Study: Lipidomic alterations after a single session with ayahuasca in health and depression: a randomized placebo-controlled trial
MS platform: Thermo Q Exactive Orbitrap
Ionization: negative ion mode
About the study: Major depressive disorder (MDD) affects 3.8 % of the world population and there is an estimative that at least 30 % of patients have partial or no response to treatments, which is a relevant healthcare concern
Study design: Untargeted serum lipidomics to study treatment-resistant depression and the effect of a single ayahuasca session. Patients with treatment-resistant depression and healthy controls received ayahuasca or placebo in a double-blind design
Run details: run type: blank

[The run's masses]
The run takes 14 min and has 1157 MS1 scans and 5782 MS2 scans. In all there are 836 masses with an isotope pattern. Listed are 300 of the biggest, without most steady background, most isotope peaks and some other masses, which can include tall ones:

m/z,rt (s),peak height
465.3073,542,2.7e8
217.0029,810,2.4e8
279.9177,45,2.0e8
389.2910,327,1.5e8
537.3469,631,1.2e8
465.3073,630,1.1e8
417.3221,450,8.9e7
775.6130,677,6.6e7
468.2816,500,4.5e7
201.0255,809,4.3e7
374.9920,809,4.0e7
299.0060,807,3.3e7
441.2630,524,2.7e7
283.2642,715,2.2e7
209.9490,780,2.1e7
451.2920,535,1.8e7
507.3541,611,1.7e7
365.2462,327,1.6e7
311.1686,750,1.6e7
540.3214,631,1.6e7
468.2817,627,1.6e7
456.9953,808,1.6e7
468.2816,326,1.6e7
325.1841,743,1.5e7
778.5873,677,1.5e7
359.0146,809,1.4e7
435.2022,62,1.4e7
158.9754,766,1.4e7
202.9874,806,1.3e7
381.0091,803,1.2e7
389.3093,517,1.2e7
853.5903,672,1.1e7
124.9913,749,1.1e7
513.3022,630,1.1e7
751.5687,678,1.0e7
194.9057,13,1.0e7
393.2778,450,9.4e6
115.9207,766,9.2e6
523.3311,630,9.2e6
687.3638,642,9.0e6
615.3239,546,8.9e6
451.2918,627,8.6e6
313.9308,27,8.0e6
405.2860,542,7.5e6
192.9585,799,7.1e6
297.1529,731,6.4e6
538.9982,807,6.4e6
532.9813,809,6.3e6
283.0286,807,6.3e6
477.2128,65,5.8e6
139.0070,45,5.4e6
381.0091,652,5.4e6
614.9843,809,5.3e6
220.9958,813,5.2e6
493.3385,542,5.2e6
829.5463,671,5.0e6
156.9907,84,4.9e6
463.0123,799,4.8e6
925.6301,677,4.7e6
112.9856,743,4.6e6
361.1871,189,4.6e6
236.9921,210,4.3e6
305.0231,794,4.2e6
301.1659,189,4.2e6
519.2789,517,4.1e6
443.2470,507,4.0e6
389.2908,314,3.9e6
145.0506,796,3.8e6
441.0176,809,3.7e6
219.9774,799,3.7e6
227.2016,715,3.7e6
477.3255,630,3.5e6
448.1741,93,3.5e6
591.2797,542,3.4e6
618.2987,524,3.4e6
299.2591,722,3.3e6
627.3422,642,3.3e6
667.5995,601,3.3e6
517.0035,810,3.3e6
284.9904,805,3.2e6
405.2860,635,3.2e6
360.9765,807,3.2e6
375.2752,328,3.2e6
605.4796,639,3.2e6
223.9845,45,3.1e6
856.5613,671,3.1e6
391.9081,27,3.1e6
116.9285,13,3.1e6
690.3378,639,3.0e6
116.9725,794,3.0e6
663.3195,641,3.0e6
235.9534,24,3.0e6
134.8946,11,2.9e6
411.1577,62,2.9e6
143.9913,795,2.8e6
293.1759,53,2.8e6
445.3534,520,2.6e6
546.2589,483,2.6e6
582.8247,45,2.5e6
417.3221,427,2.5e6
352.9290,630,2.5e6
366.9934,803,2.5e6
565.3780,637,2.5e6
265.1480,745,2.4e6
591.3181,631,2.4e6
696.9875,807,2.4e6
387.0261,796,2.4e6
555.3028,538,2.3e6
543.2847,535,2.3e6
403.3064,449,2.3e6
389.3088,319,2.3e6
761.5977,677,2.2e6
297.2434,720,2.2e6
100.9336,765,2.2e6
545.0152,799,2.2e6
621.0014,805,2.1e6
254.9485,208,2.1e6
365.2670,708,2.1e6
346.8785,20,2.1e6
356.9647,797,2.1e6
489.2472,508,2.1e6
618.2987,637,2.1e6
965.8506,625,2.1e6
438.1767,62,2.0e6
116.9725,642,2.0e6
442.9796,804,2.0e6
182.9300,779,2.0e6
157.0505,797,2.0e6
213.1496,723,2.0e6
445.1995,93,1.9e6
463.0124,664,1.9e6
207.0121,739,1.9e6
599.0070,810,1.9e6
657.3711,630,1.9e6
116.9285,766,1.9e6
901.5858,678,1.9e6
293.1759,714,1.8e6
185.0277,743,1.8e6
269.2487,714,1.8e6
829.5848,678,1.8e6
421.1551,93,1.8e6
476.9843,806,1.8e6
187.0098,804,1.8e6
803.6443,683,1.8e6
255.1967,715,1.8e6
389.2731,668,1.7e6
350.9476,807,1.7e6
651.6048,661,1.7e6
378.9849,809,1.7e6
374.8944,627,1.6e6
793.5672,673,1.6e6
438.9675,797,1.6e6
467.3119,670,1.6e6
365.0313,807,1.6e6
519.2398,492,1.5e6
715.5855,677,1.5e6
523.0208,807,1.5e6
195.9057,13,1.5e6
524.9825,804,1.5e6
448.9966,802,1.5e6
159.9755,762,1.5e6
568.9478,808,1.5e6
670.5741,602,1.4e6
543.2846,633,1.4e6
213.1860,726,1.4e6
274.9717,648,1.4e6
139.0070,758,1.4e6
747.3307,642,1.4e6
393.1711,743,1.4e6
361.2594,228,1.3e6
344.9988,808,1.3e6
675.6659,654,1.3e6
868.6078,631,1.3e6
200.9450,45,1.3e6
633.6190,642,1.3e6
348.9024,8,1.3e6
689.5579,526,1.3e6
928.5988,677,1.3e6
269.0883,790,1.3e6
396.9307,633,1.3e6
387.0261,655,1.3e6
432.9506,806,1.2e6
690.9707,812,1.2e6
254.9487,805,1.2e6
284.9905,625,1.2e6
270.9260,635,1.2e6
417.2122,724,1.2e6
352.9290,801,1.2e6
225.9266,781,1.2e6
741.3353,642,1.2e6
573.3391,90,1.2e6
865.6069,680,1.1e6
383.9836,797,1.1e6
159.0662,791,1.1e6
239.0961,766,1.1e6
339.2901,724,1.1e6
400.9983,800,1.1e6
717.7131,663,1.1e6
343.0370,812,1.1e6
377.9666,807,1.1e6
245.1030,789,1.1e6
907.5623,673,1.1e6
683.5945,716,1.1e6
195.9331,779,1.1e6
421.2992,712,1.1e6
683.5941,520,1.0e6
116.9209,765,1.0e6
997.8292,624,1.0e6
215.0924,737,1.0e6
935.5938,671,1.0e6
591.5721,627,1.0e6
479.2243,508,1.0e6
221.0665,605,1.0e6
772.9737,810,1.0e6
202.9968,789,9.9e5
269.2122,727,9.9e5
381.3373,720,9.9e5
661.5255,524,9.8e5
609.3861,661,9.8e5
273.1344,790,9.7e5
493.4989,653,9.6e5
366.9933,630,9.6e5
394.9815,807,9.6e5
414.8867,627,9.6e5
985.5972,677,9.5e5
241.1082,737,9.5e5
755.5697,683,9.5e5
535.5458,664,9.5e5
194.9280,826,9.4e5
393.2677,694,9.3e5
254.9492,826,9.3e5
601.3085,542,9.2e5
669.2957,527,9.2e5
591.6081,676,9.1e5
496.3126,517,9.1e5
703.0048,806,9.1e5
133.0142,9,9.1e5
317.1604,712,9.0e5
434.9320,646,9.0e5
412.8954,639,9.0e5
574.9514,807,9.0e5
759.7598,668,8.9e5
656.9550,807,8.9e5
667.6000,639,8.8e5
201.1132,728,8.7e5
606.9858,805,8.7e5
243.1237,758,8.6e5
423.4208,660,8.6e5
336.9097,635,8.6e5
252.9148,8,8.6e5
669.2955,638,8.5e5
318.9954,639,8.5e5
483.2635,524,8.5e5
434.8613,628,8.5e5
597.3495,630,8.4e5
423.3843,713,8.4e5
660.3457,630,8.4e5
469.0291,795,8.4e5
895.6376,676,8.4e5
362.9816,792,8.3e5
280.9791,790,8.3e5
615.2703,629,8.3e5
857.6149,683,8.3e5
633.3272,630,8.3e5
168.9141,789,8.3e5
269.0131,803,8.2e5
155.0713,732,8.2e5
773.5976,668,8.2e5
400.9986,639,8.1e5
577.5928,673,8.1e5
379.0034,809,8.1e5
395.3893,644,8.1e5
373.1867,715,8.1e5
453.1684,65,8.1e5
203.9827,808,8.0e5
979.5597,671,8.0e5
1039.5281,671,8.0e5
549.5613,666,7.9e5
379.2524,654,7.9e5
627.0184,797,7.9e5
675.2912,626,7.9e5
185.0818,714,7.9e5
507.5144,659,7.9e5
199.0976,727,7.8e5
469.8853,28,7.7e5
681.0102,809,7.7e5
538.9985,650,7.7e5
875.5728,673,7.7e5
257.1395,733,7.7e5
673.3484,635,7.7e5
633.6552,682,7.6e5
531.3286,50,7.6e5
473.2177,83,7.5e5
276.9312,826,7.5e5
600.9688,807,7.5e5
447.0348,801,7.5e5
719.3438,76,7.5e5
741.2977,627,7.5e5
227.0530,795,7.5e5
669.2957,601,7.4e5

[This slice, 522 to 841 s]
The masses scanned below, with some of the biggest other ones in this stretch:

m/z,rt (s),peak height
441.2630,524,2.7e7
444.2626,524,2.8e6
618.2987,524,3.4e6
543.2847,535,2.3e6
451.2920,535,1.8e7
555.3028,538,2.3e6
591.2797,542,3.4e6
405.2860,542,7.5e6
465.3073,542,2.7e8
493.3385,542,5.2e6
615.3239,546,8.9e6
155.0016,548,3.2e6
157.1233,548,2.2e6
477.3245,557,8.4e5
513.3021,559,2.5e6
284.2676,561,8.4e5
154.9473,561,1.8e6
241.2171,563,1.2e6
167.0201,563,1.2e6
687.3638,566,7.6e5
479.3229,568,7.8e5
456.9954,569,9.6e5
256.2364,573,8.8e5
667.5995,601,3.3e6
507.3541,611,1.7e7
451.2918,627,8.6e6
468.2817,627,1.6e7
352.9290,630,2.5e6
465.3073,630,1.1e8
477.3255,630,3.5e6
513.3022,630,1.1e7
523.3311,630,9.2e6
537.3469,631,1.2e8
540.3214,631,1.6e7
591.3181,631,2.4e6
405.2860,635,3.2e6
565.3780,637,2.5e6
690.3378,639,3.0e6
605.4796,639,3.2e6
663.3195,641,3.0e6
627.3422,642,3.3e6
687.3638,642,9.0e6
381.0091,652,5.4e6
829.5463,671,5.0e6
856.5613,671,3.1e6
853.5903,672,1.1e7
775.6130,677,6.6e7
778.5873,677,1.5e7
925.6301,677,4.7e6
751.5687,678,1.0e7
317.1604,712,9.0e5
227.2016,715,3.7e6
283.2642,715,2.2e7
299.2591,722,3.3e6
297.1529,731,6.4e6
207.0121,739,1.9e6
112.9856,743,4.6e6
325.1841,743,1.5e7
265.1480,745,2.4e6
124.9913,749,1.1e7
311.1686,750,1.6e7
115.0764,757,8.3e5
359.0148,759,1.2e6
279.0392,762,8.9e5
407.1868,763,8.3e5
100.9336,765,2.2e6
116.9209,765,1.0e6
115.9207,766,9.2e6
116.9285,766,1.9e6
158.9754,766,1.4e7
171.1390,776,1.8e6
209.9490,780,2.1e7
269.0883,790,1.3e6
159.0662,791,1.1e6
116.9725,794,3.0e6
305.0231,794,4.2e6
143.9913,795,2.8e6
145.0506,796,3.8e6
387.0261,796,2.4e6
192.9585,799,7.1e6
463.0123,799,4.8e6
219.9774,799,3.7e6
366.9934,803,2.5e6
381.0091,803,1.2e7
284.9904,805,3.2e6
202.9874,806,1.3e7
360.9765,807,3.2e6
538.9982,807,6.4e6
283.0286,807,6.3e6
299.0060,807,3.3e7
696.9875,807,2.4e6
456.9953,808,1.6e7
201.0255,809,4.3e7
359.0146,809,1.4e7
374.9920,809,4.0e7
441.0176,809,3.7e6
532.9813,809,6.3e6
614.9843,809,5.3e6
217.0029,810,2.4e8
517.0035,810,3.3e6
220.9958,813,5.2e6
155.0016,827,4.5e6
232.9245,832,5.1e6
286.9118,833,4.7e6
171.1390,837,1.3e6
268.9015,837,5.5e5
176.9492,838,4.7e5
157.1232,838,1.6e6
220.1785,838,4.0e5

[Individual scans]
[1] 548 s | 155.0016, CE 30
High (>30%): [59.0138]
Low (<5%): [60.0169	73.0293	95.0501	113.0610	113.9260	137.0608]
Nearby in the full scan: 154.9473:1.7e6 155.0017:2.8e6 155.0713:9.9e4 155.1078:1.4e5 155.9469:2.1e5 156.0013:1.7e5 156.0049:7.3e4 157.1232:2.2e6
Best ion formula, uncertain: C3H7O5S-. The call may need more than this one scan.
Chance of each structure for C3H8O5S [M-H]-: LLQ, O=S(=O)(O)CC(O)CO (0.45); 2,2-dihydroxypropane-1-sulfonic acid, CC(O)(O)CS(=O)(=O)O (0.03); none of these (0.52)
Peaks: 59.0138: C2H3O2- loss of CH4O3S

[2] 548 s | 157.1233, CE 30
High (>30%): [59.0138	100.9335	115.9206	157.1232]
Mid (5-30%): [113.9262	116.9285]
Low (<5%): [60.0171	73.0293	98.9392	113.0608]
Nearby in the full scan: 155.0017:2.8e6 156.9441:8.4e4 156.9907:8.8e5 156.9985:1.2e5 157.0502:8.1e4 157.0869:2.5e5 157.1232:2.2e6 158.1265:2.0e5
Best ion formula, uncertain: C9H17O2-. Some main peaks are unassigned, so the spectrum may be mixed.

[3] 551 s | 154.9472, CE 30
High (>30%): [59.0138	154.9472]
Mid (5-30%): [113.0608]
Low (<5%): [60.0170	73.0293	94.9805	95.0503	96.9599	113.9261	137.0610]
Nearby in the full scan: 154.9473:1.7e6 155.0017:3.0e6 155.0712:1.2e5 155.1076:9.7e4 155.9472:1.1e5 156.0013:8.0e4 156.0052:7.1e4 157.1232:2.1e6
Formula: undetermined. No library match. The spectrum may be mixed.

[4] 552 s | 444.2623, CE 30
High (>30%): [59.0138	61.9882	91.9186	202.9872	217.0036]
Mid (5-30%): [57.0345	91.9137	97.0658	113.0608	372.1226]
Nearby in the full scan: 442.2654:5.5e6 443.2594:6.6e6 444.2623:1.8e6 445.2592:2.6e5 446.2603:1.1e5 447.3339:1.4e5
Fragments with one fitting formula: 113.0608 C6H9O2-, 97.0658 C6H9O-, 59.0138 C2H3O2-, 57.0345 C3H5O-. Formula: undetermined. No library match.

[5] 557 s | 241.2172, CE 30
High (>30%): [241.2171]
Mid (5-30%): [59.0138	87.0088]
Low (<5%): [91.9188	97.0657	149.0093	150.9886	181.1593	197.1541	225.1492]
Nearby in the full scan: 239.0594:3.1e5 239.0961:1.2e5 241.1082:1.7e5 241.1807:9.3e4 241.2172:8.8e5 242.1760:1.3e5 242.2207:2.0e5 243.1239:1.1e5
Best ion formula, uncertain: C15H29O2-.

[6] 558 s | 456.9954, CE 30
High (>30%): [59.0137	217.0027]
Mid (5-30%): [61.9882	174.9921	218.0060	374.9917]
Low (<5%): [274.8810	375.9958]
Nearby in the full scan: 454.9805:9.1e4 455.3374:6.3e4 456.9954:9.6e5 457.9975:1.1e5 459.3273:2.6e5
Likely metal adduct ion.

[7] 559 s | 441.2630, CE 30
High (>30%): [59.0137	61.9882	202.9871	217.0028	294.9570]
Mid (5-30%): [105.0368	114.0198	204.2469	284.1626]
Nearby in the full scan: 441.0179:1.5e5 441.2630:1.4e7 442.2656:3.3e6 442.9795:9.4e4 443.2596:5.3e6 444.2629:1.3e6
Fragments with one fitting formula: 114.0198 C4H4NO3-, 59.0137 C2H3O2-. Formula: undetermined. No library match.

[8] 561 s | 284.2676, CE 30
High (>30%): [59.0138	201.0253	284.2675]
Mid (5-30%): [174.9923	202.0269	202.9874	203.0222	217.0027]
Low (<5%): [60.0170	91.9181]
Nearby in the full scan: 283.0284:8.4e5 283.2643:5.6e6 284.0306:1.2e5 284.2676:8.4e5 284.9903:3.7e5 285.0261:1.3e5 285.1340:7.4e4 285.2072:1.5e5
Composition C18H35O2-; not identified further. What was isolated is the M+1 isotope of that ion.

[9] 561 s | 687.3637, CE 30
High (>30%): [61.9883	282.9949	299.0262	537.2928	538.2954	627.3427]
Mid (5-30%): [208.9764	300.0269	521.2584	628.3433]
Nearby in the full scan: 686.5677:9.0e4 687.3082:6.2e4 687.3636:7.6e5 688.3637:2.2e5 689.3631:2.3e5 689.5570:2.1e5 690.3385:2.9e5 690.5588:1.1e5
Precursor loses C2H4O2 to 627.3427. Formula: undetermined. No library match.

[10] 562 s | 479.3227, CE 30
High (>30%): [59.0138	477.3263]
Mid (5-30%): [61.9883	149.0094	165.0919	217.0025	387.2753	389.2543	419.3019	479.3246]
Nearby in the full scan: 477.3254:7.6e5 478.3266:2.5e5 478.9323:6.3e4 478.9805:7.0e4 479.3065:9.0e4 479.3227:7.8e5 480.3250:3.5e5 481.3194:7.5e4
Precursor loses C2H4O2 to 419.3019. Fragments with one fitting formula: 59.0138 C2H3O2-. Formula: undetermined. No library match.

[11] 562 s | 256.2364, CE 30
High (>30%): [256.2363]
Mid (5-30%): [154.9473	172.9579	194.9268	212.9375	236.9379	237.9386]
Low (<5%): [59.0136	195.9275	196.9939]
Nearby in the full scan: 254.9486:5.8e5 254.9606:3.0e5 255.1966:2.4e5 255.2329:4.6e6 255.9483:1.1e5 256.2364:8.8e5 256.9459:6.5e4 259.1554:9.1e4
Composition C16H31O2-; not identified further. What was isolated is the M+1 isotope of that ion.

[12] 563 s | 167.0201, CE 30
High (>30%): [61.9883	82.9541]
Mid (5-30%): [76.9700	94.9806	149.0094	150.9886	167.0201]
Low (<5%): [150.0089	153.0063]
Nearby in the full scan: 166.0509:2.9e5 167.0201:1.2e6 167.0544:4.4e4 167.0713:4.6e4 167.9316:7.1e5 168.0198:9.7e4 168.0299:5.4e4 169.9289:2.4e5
Likely magnesium adduct ion: MgC3H10NO3Cl-.

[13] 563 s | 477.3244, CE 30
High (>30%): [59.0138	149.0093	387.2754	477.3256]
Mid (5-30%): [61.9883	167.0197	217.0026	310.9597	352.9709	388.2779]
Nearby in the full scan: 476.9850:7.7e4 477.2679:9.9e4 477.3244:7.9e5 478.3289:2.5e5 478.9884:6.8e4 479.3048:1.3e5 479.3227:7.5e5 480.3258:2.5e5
Fragments with one fitting formula: 59.0138 C2H3O2-. Formula: undetermined. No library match.

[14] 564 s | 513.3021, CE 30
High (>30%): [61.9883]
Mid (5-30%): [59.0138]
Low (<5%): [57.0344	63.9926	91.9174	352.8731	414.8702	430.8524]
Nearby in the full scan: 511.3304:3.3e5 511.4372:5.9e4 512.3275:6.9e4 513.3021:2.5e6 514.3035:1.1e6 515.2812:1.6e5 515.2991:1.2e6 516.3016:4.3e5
Fragments with one fitting formula: 59.0138 C2H3O2-. Tentative formulas, best first: C22H45N2O11- 0.21. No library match.

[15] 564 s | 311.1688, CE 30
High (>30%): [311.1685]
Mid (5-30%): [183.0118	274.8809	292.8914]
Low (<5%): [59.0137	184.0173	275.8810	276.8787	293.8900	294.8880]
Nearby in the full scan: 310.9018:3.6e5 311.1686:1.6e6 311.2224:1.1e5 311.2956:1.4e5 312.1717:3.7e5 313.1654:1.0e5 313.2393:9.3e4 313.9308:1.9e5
Likely formula C17H28O3S ([M-H]-, ion C17H27O3S-).

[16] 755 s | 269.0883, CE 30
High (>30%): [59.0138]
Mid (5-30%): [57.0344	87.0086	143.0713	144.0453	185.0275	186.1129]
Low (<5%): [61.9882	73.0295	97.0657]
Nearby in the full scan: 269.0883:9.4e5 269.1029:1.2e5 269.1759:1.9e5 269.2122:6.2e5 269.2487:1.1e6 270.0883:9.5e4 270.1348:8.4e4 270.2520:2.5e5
Tentative formulas, best first: C9H17O9- 0.60; C10H13N4O5- 0.08. Under C9H17O9-: peaks explained: 143.0713 C7H11O3-, 97.0657 C6H9O-, 87.0086 C3H3O3-, 73.0295 C3H5O2-, 59.0138 C2H3O2-, 57.0344 C3H5O-. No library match. The spectrum may be mixed.

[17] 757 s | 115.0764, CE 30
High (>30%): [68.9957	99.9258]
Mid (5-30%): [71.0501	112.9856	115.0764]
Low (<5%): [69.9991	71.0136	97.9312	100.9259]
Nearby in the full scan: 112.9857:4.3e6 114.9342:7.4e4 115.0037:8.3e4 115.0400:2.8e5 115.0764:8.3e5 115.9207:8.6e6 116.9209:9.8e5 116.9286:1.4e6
Likely formula C6H12O2 ([M-H]-, ion C6H11O2-). Some main peaks are unassigned, so the spectrum may be mixed.

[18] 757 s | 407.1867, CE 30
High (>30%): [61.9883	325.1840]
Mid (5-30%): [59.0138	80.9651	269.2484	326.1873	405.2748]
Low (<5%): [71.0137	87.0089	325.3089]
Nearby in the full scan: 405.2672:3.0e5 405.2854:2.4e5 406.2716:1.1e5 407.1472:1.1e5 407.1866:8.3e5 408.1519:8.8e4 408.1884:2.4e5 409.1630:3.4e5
Likely metal adduct ion.

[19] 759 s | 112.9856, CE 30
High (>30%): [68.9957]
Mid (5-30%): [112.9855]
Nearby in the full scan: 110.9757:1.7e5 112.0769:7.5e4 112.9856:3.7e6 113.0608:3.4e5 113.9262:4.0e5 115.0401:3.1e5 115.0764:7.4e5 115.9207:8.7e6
[M-H]- of C2HF3O2; a weak lead is Trifluoroacetic acid, O=C(O)C(F)(F)F or something close to it.
Chance of each structure for C2HF3O2 [M-H]-: Trifluoroacetic acid, O=C(O)C(F)(F)F (0.49); none of these (0.51)
Peaks: 68.9957: CF3- loss of CO2; 112.9855: C2F3O2- (precursor)

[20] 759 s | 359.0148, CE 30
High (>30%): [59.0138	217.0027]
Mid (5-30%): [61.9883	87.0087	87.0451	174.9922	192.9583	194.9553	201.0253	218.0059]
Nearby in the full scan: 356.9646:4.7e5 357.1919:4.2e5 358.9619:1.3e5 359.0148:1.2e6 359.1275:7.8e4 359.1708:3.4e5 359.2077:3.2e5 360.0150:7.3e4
Fragments with one fitting formula: 87.0451 C4H7O2-, 87.0087 C3H3O3-, 59.0138 C2H3O2-. Formula: undetermined. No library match.

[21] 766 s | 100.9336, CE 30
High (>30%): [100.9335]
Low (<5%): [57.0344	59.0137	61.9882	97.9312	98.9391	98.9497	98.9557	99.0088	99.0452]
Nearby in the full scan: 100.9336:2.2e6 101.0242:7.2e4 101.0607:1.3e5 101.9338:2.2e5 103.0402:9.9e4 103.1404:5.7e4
Formula: undetermined. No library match.

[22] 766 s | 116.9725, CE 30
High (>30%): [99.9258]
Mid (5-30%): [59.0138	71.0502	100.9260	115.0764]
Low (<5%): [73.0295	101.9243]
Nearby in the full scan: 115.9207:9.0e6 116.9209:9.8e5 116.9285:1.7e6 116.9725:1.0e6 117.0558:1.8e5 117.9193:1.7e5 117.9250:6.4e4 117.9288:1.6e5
Formula: undetermined. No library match. The spectrum may be mixed.

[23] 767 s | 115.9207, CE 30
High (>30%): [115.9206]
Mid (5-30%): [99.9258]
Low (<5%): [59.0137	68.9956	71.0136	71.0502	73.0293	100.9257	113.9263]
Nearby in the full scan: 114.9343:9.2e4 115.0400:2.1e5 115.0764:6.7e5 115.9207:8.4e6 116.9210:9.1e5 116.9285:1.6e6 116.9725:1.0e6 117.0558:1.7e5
Formula: undetermined. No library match.

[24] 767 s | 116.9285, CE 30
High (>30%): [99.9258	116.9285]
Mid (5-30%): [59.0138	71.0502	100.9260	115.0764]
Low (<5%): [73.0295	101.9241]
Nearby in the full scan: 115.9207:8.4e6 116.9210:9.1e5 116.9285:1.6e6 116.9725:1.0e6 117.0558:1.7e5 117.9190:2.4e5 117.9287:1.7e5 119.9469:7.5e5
Formula: undetermined. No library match. The spectrum may be mixed.

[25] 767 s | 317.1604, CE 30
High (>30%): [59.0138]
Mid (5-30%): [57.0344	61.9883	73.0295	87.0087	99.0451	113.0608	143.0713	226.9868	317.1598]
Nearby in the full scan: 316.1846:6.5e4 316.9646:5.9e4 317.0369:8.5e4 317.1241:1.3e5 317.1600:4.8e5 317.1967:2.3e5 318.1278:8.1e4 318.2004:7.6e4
Best ion formula, uncertain: C15H25O7-. The spectrum may be mixed.
Peaks: 57.0344: C3H5O-; 59.0138: C2H3O2-; 73.0295: C3H5O2-; 87.0087: C3H3O3-; 99.0451: C5H7O2-; 113.0608: C6H9O2-; 143.0713: C7H11O3- loss of C8H14O4; 317.1598: C15H25O7- (precursor)

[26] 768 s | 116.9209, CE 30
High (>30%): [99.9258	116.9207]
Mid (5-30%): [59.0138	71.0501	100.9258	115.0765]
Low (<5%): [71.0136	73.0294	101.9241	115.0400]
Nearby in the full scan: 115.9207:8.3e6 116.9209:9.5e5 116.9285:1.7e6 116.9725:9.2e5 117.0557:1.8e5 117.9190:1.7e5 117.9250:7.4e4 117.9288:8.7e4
Formula: undetermined. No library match. The spectrum may be mixed.

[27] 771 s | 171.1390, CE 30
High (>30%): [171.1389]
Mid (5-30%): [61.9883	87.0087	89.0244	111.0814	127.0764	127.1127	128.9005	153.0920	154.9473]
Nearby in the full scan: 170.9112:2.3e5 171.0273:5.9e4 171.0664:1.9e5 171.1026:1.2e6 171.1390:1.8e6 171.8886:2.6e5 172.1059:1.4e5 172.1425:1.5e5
Composition C10H19O2-; not identified further. May be an in-source fragment. The spectrum may be mixed.

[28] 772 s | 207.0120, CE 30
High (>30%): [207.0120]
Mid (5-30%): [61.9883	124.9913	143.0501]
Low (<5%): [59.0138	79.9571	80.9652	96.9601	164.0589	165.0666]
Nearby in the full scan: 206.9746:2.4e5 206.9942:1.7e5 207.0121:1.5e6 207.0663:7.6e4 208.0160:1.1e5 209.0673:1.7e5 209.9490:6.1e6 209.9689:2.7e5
Composition C10H7O3S-; not identified further.

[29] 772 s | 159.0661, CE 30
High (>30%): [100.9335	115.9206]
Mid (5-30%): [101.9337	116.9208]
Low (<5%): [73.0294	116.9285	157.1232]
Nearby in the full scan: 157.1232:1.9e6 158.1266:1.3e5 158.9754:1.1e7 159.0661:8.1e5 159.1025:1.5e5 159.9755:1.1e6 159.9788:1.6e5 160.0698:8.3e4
Likely inorganic or metal-containing ion. The spectrum may be mixed.

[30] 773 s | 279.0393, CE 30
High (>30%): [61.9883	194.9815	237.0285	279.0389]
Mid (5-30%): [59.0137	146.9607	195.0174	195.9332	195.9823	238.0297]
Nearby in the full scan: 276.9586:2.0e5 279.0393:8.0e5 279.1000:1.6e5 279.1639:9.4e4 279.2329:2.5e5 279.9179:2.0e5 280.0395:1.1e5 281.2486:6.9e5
Precursor loses C2H2O to 237.0285. Fragments with one fitting formula: 59.0137 C2H3O2-. Tentative formulas, best first: C8H12N2O7P- 0.13; C9H12ClN2O6- 0.11. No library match.

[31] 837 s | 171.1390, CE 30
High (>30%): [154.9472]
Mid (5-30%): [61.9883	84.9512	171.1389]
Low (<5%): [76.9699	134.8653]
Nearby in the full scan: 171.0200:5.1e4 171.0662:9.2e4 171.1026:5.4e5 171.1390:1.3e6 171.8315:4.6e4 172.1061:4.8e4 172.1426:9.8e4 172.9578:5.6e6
Likely formula C10H20O2 ([M-H]-, ion C10H19O2-). Some main peaks are unassigned, so the spectrum may be mixed.

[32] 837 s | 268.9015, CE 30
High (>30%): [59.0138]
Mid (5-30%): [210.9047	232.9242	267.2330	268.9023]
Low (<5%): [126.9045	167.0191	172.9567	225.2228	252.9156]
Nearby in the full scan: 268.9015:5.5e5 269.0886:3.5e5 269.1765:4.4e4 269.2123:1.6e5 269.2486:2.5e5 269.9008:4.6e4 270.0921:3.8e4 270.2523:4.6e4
Likely inorganic or metal-containing ion. The spectrum may be mixed.

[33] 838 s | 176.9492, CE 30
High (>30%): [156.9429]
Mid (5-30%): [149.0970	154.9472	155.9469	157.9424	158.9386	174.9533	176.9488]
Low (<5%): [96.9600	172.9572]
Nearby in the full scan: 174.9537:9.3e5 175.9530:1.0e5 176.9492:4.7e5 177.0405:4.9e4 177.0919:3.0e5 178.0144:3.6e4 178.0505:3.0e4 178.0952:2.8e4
Likely inorganic or metal-containing ion.

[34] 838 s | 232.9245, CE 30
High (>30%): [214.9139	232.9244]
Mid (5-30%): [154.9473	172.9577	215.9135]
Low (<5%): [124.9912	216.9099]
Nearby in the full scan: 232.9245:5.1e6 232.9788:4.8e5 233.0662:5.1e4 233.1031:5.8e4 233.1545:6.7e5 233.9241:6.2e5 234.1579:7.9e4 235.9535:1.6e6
Likely inorganic or metal-containing ion.

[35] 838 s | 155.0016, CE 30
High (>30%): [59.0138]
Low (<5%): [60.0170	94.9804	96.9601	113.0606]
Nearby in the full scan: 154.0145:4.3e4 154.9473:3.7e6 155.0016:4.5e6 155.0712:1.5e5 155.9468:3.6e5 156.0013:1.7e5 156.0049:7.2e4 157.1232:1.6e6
Fragments with one fitting formula: 59.0138 C2H3O2-. Tentative formulas, best first: C3H7O5S- 0.75; C5H4N2O2P- 0.09. The first would be C3H8O5S as [M-H]-. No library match.

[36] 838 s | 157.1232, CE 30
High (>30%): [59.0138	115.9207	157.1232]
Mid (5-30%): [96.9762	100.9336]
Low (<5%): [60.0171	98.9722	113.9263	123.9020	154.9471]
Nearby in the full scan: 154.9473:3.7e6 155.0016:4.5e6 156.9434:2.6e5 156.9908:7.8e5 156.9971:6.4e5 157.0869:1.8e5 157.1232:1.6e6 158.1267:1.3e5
Likely formula C9H18O2 ([M-H]-, ion C9H17O2-). The spectrum may be mixed.
Peaks: 59.0138: C2H3O2- loss of C7H14; 157.1232: C9H17O2- (precursor)

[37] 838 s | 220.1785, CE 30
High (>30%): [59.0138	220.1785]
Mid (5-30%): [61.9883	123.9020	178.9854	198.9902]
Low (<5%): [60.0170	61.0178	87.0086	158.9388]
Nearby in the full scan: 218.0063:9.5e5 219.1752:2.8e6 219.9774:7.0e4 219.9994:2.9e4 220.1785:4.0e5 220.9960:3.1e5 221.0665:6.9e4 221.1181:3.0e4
Formula: undetermined. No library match.

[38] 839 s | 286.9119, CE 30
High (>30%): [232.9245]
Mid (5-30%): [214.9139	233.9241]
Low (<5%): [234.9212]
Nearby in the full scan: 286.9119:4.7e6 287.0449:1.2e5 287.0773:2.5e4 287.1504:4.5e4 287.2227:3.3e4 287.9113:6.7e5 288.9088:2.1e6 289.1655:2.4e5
Likely inorganic or metal-containing ion.

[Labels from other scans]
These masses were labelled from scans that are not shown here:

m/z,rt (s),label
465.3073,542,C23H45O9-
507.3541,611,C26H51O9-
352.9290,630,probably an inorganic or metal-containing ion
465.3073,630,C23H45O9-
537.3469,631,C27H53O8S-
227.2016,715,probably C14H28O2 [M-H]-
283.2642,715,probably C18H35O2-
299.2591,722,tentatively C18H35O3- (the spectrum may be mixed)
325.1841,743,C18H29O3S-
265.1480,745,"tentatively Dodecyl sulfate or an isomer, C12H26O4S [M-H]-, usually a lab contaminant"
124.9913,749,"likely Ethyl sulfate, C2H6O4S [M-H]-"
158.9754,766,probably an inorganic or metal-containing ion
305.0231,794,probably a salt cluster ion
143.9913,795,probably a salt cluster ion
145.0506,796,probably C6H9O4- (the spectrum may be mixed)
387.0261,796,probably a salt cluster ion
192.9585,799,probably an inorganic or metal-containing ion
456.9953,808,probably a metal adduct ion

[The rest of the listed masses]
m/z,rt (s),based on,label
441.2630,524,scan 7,unassigned
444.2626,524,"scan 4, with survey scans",probably an isotope peak of 441.2630
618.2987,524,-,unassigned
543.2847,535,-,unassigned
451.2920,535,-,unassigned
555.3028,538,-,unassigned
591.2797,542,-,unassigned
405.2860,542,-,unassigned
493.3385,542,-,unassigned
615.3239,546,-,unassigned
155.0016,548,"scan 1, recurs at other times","tentatively C3H7O5S- (perhaps background, or a peak's tail)"
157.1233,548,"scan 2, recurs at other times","tentatively C9H17O2- (the spectrum may be mixed) (perhaps background, or a peak's tail)"
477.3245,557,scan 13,unassigned
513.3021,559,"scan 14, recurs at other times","unassigned (perhaps background, or a peak's tail)"
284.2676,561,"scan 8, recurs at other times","perhaps an isotope peak of C18H35O2- (perhaps background, or a peak's tail)"
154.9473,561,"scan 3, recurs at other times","unassigned (perhaps background, or a peak's tail)"
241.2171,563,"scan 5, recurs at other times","tentatively C15H29O2- (perhaps background, or a peak's tail)"
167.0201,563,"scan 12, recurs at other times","probably a magnesium adduct ion (perhaps background, or a peak's tail)"
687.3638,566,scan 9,unassigned
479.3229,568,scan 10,unassigned
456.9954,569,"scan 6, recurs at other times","probably a metal adduct ion (perhaps background, or a peak's tail)"
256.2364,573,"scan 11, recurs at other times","perhaps an isotope peak of C16H31O2- (perhaps background, or a peak's tail)"
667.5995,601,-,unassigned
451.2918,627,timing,probably [M+HCOO]- of the molecule that gives 465.3073 (C21H42O7)
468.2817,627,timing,probably [M+NO3]- of the molecule that gives 465.3073 (C21H42O7)
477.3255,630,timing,probably [M-H]- of the molecule that gives 537.3469 (C25H50O6S)
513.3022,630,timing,probably [M+Cl]- of the molecule that gives 537.3469 (C25H50O6S)
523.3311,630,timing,probably [M+HCOO]- of the molecule that gives 537.3469 (C25H50O6S)
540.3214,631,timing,probably [M+NO3]- of the molecule that gives 537.3469 (C25H50O6S)
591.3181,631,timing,probably [M+CF3COO]- of the molecule that gives 537.3469 (C25H50O6S)
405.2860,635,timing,probably [M-H]- of the molecule that gives 465.3073 (C21H42O7)
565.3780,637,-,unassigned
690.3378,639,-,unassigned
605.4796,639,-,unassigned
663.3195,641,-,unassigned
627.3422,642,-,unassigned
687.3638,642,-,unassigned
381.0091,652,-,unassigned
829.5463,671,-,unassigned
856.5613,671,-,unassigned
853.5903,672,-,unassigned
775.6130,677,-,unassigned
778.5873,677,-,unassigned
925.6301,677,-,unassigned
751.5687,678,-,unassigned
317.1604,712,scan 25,tentatively C15H25O7- (the spectrum may be mixed)
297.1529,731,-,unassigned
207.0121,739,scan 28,probably C10H7O3S-
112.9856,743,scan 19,"tentatively Trifluoroacetic acid or an isomer, C2HF3O2 [M-H]-, usually a lab contaminant"
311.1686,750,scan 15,probably C17H28O3S [M-H]-
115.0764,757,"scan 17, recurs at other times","probably C6H12O2 [M-H]- (the spectrum may be mixed) (perhaps background, or a peak's tail)"
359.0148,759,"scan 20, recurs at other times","unassigned (perhaps background, or a peak's tail)"
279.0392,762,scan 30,unassigned
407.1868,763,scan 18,probably a metal adduct ion
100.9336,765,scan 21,unassigned
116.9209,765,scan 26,unassigned
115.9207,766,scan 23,unassigned
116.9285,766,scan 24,unassigned
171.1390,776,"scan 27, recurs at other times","probably C10H19O2- (the spectrum may be mixed) (perhaps background, or a peak's tail)"
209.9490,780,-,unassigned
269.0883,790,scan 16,unassigned
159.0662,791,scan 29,probably an inorganic or metal-containing ion
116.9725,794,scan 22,unassigned
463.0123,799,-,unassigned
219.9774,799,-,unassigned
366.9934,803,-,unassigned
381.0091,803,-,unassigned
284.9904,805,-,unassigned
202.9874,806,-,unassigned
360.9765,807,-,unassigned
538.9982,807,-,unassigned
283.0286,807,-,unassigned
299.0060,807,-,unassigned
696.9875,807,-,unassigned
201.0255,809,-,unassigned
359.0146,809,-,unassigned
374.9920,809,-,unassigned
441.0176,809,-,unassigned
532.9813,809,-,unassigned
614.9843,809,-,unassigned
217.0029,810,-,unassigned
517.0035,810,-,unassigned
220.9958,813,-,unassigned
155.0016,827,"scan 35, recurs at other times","unassigned (perhaps background, or a peak's tail)"
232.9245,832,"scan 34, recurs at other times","probably an inorganic or metal-containing ion (perhaps background, or a peak's tail)"
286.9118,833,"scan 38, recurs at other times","probably an inorganic or metal-containing ion (perhaps background, or a peak's tail)"
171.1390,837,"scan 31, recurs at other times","probably C10H20O2 [M-H]- (the spectrum may be mixed) (perhaps background, or a peak's tail)"
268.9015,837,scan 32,probably an inorganic or metal-containing ion
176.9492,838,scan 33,probably an inorganic or metal-containing ion
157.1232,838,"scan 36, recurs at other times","probably C9H18O2 [M-H]- (the spectrum may be mixed) (perhaps background, or a peak's tail)"
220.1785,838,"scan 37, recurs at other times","unassigned (perhaps background, or a peak's tail)"

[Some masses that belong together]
- At 630 s, 4 masses probably come from one molecule, C21H42O7: 465.3073 [M+CH3COO]-, 405.2860 [M-H]-, 451.2918 [M+HCOO]- and 468.2817 [M+NO3]-.
- At 631 s, 6 masses probably come from one molecule, C25H50O6S: 537.3469 [M+CH3COO]-, 477.3255 [M-H]-, 523.3311 [M+HCOO]-, 513.3022 [M+Cl]-, 540.3214 [M+NO3]- and 591.3181 [M+CF3COO]-.